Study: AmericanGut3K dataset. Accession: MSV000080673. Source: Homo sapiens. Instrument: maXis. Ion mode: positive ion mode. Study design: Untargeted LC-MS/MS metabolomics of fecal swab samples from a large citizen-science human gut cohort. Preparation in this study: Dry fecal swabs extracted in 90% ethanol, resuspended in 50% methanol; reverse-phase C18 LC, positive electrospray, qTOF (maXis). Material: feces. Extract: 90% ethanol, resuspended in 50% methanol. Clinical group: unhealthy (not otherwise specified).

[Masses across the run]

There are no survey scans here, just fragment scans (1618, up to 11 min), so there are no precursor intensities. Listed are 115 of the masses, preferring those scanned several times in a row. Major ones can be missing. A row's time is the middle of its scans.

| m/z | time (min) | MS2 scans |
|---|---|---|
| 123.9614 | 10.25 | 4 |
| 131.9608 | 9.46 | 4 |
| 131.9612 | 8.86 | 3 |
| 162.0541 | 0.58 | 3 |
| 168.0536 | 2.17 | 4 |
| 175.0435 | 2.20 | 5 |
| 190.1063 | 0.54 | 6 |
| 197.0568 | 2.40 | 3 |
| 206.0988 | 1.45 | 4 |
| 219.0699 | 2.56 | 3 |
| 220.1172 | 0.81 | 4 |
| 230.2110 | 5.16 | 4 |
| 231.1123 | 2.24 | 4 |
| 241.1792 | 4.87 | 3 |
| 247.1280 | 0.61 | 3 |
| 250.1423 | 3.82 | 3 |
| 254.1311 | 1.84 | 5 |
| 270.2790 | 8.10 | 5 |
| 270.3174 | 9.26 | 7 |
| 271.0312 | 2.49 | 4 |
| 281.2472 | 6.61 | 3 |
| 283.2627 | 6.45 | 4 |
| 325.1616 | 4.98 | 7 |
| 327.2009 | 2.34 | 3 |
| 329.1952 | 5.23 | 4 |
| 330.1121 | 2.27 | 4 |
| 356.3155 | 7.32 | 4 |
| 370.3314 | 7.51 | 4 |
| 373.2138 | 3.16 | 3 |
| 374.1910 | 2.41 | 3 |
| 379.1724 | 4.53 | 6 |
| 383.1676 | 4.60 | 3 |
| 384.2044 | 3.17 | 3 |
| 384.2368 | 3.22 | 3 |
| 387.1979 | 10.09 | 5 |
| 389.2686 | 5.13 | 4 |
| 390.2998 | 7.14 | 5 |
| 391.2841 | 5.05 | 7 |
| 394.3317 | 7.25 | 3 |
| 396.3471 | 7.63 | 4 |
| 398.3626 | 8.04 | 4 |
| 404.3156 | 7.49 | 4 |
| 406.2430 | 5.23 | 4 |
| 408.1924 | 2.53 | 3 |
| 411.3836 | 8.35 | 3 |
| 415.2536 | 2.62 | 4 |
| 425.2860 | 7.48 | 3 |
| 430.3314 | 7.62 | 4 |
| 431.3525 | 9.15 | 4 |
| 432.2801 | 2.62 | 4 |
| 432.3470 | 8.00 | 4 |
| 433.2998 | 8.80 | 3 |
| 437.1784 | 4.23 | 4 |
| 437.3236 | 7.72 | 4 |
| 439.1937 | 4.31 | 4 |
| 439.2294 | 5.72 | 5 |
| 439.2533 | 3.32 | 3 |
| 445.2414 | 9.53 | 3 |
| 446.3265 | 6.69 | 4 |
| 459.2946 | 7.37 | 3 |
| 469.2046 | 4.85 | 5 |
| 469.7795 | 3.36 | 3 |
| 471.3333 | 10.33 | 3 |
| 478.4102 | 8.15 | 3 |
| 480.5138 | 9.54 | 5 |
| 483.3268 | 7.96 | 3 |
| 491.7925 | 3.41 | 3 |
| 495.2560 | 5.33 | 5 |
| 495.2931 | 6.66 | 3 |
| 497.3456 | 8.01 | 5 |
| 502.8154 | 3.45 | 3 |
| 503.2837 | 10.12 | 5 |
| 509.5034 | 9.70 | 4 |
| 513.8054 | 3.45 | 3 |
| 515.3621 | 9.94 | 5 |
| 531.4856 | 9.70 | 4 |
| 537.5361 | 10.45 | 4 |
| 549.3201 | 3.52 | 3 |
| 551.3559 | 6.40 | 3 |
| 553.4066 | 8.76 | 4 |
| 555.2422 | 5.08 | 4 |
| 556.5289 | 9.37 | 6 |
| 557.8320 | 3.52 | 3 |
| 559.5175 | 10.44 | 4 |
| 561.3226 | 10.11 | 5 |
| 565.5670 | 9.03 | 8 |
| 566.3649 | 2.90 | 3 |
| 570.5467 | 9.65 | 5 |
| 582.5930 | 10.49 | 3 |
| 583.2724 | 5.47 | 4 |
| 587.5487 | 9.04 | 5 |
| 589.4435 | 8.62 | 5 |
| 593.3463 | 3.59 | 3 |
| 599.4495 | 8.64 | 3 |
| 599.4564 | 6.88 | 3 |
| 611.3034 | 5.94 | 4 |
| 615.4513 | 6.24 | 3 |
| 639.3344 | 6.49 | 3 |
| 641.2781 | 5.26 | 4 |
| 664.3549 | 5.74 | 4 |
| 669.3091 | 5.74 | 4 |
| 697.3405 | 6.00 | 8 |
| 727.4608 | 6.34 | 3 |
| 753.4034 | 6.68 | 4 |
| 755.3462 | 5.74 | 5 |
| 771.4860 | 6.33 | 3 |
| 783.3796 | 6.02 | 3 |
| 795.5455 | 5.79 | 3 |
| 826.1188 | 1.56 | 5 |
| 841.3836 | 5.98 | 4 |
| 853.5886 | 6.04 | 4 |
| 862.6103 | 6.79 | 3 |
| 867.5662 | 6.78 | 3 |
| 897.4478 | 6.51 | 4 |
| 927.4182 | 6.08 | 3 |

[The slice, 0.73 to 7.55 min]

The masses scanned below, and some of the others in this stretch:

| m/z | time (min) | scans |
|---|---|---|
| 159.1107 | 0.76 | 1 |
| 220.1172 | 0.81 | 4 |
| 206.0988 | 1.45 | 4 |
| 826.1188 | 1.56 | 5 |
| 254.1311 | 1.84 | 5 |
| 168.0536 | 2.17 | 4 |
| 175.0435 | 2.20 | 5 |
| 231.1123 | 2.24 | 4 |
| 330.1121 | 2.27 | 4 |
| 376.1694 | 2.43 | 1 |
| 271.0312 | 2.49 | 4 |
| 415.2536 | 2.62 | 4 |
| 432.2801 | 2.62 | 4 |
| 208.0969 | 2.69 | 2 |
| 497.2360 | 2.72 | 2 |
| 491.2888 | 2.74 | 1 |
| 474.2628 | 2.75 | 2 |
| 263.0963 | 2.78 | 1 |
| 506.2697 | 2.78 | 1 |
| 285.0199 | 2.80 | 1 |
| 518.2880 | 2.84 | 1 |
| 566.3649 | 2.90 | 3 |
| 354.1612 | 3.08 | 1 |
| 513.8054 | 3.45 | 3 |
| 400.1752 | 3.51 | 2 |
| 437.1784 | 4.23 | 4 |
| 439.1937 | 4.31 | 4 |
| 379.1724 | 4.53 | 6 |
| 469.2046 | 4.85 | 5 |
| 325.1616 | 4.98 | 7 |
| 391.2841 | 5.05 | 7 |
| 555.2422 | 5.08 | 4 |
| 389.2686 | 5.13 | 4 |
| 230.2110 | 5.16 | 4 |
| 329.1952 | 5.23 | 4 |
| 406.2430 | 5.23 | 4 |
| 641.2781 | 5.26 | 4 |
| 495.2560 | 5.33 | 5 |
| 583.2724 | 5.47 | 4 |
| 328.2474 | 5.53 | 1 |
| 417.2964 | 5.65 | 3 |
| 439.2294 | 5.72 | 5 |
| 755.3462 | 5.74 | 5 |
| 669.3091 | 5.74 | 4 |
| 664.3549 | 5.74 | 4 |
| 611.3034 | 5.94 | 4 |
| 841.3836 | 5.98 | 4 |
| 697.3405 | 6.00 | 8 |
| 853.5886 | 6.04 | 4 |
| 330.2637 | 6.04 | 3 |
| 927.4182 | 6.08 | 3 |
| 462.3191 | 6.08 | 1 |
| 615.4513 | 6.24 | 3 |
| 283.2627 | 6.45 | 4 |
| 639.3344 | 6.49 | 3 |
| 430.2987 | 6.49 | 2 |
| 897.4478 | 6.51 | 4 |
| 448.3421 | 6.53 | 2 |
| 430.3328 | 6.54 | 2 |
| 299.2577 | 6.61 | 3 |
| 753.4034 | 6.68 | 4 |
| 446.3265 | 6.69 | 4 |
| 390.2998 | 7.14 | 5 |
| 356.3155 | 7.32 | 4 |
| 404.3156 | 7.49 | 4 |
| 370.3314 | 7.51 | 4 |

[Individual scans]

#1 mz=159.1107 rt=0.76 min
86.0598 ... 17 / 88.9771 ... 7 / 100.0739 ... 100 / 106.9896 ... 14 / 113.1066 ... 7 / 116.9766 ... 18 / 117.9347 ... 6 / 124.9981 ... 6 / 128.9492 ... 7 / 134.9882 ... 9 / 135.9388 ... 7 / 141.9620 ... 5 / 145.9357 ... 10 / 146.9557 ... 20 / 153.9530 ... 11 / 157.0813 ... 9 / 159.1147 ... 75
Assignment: Low-mass fragments fit 113.1066 C6H13N2+, 86.0598 C4H8NO+. No formula scored well. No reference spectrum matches.

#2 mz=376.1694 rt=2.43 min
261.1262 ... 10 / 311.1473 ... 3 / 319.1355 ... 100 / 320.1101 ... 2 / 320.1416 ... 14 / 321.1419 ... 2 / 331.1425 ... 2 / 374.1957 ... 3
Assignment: Best ion formula, uncertain: C27H22NO+.

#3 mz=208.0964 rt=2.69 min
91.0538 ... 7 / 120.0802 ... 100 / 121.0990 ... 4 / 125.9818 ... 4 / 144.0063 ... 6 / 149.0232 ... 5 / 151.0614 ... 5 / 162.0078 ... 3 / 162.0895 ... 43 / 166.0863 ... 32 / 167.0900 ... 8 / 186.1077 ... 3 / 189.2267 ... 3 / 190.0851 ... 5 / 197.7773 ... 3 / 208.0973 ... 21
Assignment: Likely N-acetylphenylalanine, CC(=O)NC(Cc1ccccc1)C(=O)O (C11H13NO3, [M+H]+). A better scan would help confirm this.
Peak assignments: 208.0973: C11H14NO3+ (precursor); 190.0851: C11H12NO2+ (H2O lost); 166.0863: C9H12NO2+ (C2H2O lost); 149.0232: C8H5O3+ (C3H9N lost); 120.0802: C8H10N+ phenylalanine immonium; 91.0538: C7H7+ benzyl/tropylium
Chance of each structure for C11H13NO3 [M+H]+: 75% N-acetylphenylalanine, CC(=O)NC(Cc1ccccc1)C(=O)O; 4% 4-benzyl-2-(hydroxymethyl)-1,3-oxazolidin-5-one, O=C1OC(CO)NC1Cc1ccccc1; 21% other

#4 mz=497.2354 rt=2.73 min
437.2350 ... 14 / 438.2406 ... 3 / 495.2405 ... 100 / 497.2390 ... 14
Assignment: Best ion formula, uncertain: C20H42KO11+. This ion alone may not settle the call. Some main peaks are unassigned, so the spectrum may be mixed.

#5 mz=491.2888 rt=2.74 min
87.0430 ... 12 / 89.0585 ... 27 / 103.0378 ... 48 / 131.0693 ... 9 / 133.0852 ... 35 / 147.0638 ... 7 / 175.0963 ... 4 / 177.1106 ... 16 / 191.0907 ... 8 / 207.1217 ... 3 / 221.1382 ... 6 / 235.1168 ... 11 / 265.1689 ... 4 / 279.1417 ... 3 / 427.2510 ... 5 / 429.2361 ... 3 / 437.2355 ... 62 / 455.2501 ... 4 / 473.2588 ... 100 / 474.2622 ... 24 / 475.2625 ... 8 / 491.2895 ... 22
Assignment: Low-mass fragments fit 133.0852 C6H13O3+, 103.0378 C4H7O3+, 87.0430 C4H7O2+. Commonly read as 133.0852 (polyethylene glycol unit), though other structures fit. No formula scored well. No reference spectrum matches.

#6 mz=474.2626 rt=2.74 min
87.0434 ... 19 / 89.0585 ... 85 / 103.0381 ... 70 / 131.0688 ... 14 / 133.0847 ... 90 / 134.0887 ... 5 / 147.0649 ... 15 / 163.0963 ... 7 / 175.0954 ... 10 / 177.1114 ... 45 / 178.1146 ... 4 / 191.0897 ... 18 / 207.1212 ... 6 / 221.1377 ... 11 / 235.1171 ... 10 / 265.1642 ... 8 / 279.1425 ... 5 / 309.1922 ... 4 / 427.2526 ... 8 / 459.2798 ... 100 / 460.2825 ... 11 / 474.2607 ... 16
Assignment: Low-mass fragments fit 103.0381 C4H7O3+, 87.0434 C4H7O2+. No formula scored well. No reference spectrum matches.

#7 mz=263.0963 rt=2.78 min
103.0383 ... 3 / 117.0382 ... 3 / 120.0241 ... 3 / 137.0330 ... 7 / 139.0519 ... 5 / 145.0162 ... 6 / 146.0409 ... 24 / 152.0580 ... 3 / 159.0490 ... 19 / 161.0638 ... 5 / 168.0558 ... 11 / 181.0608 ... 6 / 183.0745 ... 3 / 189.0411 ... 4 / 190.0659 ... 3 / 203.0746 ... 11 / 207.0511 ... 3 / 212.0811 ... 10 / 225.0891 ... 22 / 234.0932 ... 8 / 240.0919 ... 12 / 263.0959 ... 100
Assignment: Precursor loses C2H4O2 to 203.0746, C6H10O4 to 117.0382. No formula scored well. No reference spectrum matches.

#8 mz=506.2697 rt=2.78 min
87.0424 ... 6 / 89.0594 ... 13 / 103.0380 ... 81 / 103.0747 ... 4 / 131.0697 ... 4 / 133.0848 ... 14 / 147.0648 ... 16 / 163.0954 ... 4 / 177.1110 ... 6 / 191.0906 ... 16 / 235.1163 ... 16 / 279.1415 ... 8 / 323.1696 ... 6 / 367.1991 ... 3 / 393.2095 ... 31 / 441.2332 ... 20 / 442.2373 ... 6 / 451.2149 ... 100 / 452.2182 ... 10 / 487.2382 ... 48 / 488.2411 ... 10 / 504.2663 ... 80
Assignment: Low-mass fragments fit 103.0380 C4H7O3+, 89.0594 C4H9O2+. No formula scored well. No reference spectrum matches.

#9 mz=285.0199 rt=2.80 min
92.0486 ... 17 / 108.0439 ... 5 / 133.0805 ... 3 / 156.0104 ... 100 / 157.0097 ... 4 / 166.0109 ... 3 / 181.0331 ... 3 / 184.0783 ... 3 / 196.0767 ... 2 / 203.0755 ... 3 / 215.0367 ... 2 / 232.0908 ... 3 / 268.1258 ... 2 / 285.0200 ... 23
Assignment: Likely Sulfachloropyridazine, Nc1ccc(S(=O)(=O)Nc2ccc(Cl)nn2)cc1 or a close isomer (C10H9ClN4O2S, [M+H]+). Likely class: Benzene and substituted derivatives. A better scan would help confirm this.
Peak assignments: 285.0200: C10H10ClN4O2S+ (precursor); 156.0104: C6H6NO2S+; 108.0439: C6H6NO+; 92.0486: C6H6N+

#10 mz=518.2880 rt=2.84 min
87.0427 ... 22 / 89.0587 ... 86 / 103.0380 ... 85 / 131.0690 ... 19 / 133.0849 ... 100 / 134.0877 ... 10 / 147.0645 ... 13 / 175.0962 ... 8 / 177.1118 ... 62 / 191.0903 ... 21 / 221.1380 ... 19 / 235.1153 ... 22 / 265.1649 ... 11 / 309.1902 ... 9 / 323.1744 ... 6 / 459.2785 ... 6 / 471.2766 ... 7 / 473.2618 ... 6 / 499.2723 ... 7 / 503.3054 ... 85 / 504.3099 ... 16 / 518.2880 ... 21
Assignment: Low-mass fragments fit 103.0380 C4H7O3+, 89.0587 C4H9O2+. Commonly read as 89.0587 (polyethylene glycol unit), though other structures fit. No formula scored well. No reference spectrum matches.

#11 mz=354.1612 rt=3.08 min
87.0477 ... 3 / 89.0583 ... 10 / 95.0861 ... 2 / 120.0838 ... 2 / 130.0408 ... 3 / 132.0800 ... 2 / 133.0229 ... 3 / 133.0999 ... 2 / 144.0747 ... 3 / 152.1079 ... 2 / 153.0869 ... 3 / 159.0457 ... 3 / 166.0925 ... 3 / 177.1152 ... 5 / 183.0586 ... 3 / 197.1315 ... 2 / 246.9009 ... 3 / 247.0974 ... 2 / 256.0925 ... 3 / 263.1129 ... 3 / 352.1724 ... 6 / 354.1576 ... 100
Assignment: Low-mass fragments fit 133.0999 C10H13+, 132.0800 C9H10N+. No formula scored well. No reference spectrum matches.

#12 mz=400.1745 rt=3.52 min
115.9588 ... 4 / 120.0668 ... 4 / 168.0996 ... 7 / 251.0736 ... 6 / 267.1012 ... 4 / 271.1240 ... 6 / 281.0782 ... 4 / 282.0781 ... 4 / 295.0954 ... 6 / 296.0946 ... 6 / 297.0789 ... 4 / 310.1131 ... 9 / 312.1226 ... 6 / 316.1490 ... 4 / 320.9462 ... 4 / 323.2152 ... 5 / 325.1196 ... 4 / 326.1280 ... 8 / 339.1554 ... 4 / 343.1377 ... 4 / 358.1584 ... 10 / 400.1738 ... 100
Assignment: Composition C22H26NO6+; not identified further. A better scan would help confirm this.

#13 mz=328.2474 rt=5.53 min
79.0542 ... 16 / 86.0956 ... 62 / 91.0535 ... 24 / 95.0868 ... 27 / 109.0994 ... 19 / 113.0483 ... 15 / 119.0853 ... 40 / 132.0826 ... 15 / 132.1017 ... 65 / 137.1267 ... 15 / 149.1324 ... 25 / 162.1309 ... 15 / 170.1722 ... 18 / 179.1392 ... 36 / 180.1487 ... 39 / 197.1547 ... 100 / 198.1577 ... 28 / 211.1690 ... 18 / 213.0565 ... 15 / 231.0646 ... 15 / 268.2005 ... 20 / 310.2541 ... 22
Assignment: Ion C18H34NO4+, likely [M+H]+ of C18H33NO4; structure open.

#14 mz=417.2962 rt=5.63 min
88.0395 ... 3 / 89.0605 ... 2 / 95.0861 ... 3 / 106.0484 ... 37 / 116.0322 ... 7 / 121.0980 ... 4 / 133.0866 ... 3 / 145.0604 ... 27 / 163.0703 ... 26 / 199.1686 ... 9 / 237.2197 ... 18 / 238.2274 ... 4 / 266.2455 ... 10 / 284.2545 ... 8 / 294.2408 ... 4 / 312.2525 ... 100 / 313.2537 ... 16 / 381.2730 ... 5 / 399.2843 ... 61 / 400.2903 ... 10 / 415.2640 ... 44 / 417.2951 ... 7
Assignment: Ion C21H41N2O6+, likely [M+H]+ of C21H40N2O6; structure open.
Peak assignments: 417.2951: C21H41N2O6+ (precursor); 399.2843: C21H39N2O5+ (H2O lost); 381.2730: C21H37N2O4+ (2 H2O lost); 312.2525: C18H34NO3+; 294.2408: C18H32NO2+; 266.2455: C17H32NO+; 237.2197: C16H29O+; 199.1686: C12H23O2+; 163.0703: C5H11N2O4+; 145.0604: C5H9N2O3+; 106.0484: C3H8NO3+
Chance of each structure for C21H40N2O6 [M+H]+: 20% CCCCCCCCCCCCCC(O)CC(=O)NCC(=O)NC(CO)C(=O)O (in silico); 4% CC(C)CCCCCCCCCCC(O)CC(=O)NCC(=O)NC(CO)C(=O)O (in silico); 76% other

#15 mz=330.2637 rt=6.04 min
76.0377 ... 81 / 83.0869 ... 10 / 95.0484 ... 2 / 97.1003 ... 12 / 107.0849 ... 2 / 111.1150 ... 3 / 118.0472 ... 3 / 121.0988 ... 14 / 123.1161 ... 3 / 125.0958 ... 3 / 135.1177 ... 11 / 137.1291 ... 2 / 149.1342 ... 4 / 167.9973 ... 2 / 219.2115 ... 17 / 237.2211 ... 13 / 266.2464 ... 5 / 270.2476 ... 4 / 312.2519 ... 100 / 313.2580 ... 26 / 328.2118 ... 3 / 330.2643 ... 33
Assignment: Putatively 3-hydroxyhexadecanoyl glycine (C18H35NO4, [M+H]+): CCCCCCCCCCCCCC(O)CC(=O)NCC(=O)O Chain, branch and double-bond positions are not determined.
Peak assignments: 330.2643: C18H36NO4+ (precursor); 312.2519: C18H34NO3+ (H2O lost); 266.2464: C17H32NO+ (CH2O2 + H2O lost); 237.2211: C16H29O+ (C2H7NO3 lost); 125.0958: C8H13O+; 123.1161: C9H15+; 107.0849: C8H11+; 97.1003: C7H13+

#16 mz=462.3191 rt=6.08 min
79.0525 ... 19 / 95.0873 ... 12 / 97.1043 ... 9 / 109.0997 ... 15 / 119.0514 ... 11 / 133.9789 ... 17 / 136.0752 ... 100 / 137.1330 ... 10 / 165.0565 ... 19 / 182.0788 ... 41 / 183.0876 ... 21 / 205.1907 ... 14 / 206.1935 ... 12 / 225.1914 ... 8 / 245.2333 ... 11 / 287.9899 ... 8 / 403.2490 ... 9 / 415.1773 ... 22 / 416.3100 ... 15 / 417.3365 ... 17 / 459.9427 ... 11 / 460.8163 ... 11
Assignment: Best ion formula, uncertain: C27H44NO5+.

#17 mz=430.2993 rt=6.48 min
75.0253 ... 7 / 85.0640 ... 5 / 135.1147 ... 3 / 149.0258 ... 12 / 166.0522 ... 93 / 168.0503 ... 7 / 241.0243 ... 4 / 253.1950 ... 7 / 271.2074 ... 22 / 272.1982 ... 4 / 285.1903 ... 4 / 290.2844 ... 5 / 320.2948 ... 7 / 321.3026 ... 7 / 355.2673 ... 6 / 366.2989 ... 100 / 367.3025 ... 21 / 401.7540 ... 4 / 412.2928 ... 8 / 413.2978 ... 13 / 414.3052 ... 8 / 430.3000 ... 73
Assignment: Formula candidates: C23H44NO4S+ 0.20. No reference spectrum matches.

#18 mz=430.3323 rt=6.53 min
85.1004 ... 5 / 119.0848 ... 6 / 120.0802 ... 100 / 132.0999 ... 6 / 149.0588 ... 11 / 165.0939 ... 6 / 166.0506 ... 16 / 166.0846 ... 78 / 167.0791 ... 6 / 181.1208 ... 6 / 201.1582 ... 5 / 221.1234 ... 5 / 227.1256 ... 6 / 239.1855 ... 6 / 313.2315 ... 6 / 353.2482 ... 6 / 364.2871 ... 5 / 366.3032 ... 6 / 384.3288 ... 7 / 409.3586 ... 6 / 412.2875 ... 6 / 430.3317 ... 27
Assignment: Composition C27H44NO3+; not identified further.
Peak assignments: 430.3317: C27H44NO3+ (precursor); 181.1208: C11H17O2+; 166.0846: C9H12NO2+; 149.0588: C9H9O2+; 120.0802: C8H10N+; 119.0848: C9H11+; 85.1004: C6H13+

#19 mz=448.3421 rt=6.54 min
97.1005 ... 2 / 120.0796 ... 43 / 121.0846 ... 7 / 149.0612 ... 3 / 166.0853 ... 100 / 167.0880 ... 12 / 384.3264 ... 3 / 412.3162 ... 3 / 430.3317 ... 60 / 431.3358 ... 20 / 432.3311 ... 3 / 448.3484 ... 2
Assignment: Composition C27H46NO4+; not identified further.
Peak assignments: 166.0853: C9H12NO2+; 120.0796: C8H10N+

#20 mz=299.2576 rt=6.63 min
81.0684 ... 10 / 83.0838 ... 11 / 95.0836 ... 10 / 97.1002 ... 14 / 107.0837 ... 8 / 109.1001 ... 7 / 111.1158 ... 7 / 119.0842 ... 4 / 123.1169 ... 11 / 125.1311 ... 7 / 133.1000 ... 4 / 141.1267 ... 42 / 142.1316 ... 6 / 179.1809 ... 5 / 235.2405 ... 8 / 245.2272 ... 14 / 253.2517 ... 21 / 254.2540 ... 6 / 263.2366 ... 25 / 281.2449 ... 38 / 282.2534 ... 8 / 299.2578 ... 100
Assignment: Composition C18H35O3+; not identified further. Likely class: Fatty Acyls.
Peak assignments: 299.2578: C18H35O3+ (precursor); 281.2449: C18H33O2+ (H2O lost); 263.2366: C18H31O+ (2 H2O lost); 253.2517: C17H33O+ (CH2O2 lost); 235.2405: C17H31+ (CH2O2 + H2O lost); 141.1267: C9H17O+; 133.1000: C10H13+; 125.1311: C9H17+; 123.1169: C9H15+; 119.0842: C9H11+; 111.1158: C8H15+; 109.1001: C8H13+; 97.1002: C7H13+

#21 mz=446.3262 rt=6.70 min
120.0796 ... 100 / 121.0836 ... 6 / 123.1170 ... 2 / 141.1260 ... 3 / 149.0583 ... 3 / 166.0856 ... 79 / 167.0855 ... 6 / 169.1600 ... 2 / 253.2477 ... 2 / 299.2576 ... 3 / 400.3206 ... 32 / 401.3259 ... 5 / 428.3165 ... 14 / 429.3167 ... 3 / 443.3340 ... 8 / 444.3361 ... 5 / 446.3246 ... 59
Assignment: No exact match. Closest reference: 3-hydroxyhexadecanoyl phenylalanine, CCCCCCCCCCCCCC(O)CC(=O)NC(Cc1ccccc1)C(=O)O ([M+H]+ 420.3108), shifted by +26.0157 (+C2H2). So [M+H]+ of C27H43NO4. The formula is firmer than the structure.
Peak assignments: 446.3246: C27H44NO4+ (precursor); 400.3206: C26H42NO2+ (CH2O2 lost); 166.0856: C9H12NO2+; 149.0583: C9H9O2+; 123.1170: C9H15+; 120.0796: C8H10N+

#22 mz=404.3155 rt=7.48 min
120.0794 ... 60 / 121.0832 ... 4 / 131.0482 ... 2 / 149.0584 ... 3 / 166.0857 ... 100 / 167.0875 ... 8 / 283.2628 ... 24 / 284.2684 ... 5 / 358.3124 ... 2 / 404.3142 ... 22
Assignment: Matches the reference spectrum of Phe-C16:0. Formula C25H41NO3, ion [M+H]+, structure CCCCCCCCCCCCCCCC(=O)NC(Cc1ccccc1)C(=O)O. The spectrum does not place double bonds or branches.
Peak assignments: 404.3142: C25H42NO3+ (precursor); 283.2628: C18H35O2+; 166.0857: C9H12NO2+; 149.0584: C9H9O2+; 120.0794: C8H10N+

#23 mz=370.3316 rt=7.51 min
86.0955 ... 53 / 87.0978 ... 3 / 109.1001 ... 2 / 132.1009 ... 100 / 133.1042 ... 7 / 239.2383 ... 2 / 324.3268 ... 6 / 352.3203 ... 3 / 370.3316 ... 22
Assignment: Ion C22H44NO3+, likely [M+H]+ of C22H43NO3; structure open.
Peak assignments: 370.3316: C22H44NO3+ (precursor); 132.1009: C6H14NO2+; 86.0955: C5H12N+

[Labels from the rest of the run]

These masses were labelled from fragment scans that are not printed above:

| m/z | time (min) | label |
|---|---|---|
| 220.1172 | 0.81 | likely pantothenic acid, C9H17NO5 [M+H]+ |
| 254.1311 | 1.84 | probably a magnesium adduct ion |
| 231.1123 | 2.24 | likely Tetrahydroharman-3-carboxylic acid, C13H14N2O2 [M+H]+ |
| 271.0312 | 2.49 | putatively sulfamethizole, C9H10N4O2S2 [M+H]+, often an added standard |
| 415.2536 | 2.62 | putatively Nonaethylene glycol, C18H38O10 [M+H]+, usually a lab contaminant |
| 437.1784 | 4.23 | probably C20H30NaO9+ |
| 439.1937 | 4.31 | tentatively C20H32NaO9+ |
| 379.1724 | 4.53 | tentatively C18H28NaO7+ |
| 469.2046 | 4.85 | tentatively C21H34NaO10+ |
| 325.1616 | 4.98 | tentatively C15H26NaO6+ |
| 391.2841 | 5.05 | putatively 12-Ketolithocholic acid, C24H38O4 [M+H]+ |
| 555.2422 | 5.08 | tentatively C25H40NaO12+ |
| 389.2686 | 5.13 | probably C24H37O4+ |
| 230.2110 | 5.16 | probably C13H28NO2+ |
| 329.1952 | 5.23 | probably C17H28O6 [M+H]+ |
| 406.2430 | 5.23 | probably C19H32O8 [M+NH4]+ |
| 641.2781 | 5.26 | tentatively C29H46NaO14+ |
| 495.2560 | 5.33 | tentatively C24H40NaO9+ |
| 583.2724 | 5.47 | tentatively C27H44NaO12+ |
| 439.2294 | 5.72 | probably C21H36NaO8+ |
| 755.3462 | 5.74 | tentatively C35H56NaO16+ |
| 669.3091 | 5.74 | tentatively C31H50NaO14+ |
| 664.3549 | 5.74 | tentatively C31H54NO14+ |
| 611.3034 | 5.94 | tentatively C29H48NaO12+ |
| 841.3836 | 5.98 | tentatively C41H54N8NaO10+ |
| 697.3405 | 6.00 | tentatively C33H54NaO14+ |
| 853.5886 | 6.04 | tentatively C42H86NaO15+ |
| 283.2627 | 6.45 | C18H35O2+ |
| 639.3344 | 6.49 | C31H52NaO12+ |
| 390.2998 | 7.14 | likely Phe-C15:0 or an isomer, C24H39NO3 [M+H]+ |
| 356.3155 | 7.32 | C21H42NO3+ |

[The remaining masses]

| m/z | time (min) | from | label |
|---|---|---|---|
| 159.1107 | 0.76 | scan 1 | unknown |
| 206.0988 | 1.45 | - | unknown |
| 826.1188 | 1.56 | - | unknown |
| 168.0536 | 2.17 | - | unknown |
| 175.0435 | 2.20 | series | probably an ethoxylated polymer, one of a series with steps of C2H4O |
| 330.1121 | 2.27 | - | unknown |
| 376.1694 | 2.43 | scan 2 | tentatively C27H22NO+ |
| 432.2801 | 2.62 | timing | probably [M+NH4]+ of the molecule that gives 415.2536 (putatively Nonaethylene glycol), usually a lab contaminant |
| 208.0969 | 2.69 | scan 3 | likely N-acetylphenylalanine, C11H13NO3 [M+H]+ |
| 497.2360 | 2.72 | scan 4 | tentatively C20H42KO11+ (the spectrum may be mixed) |
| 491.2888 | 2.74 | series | probably an ethoxylated polymer, one of a series with steps of C2H4O |
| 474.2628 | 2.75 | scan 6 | unknown |
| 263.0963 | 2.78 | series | probably an ethoxylated polymer, one of a series with steps of C2H4O |
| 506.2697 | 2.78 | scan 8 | unknown |
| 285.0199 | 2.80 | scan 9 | likely Sulfachloropyridazine or an isomer, C10H9ClN4O2S [M+H]+, often an added standard |
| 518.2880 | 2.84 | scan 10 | unknown |
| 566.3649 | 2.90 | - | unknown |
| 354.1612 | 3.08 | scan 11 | unknown |
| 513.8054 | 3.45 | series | probably an ethoxylated polymer, one of a series with steps of C2H4O |
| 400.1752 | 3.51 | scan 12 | probably C22H26NO6+ |
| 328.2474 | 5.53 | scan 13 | probably C18H33NO4 [M+H]+ |
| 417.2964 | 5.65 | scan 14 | probably C21H40N2O6 [M+H]+ |
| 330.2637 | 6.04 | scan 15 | putatively 3-hydroxyhexadecanoyl glycine or an isomer, C18H35NO4 [M+H]+ |
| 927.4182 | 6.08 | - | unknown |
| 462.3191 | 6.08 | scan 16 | tentatively C27H44NO5+ |
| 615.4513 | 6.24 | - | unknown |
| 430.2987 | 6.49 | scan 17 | unknown |
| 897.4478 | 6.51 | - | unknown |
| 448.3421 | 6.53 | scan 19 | C27H46NO4+ |
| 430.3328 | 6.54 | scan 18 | C27H44NO3+ |
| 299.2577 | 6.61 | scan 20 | C18H35O3+ |
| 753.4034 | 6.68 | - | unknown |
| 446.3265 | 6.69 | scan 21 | probably C27H43NO4 [M+H]+ |
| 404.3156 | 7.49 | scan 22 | putatively Phe-C16:0 or an isomer, C25H41NO3 [M+H]+ |
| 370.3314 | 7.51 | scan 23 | probably C22H43NO3 [M+H]+ |

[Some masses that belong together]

- At 2.62 min, 2 masses probably come from one molecule, putatively Nonaethylene glycol (C18H38O10), usually a lab contaminant: 415.2536 [M+H]+ and 432.2801 [M+NH4]+.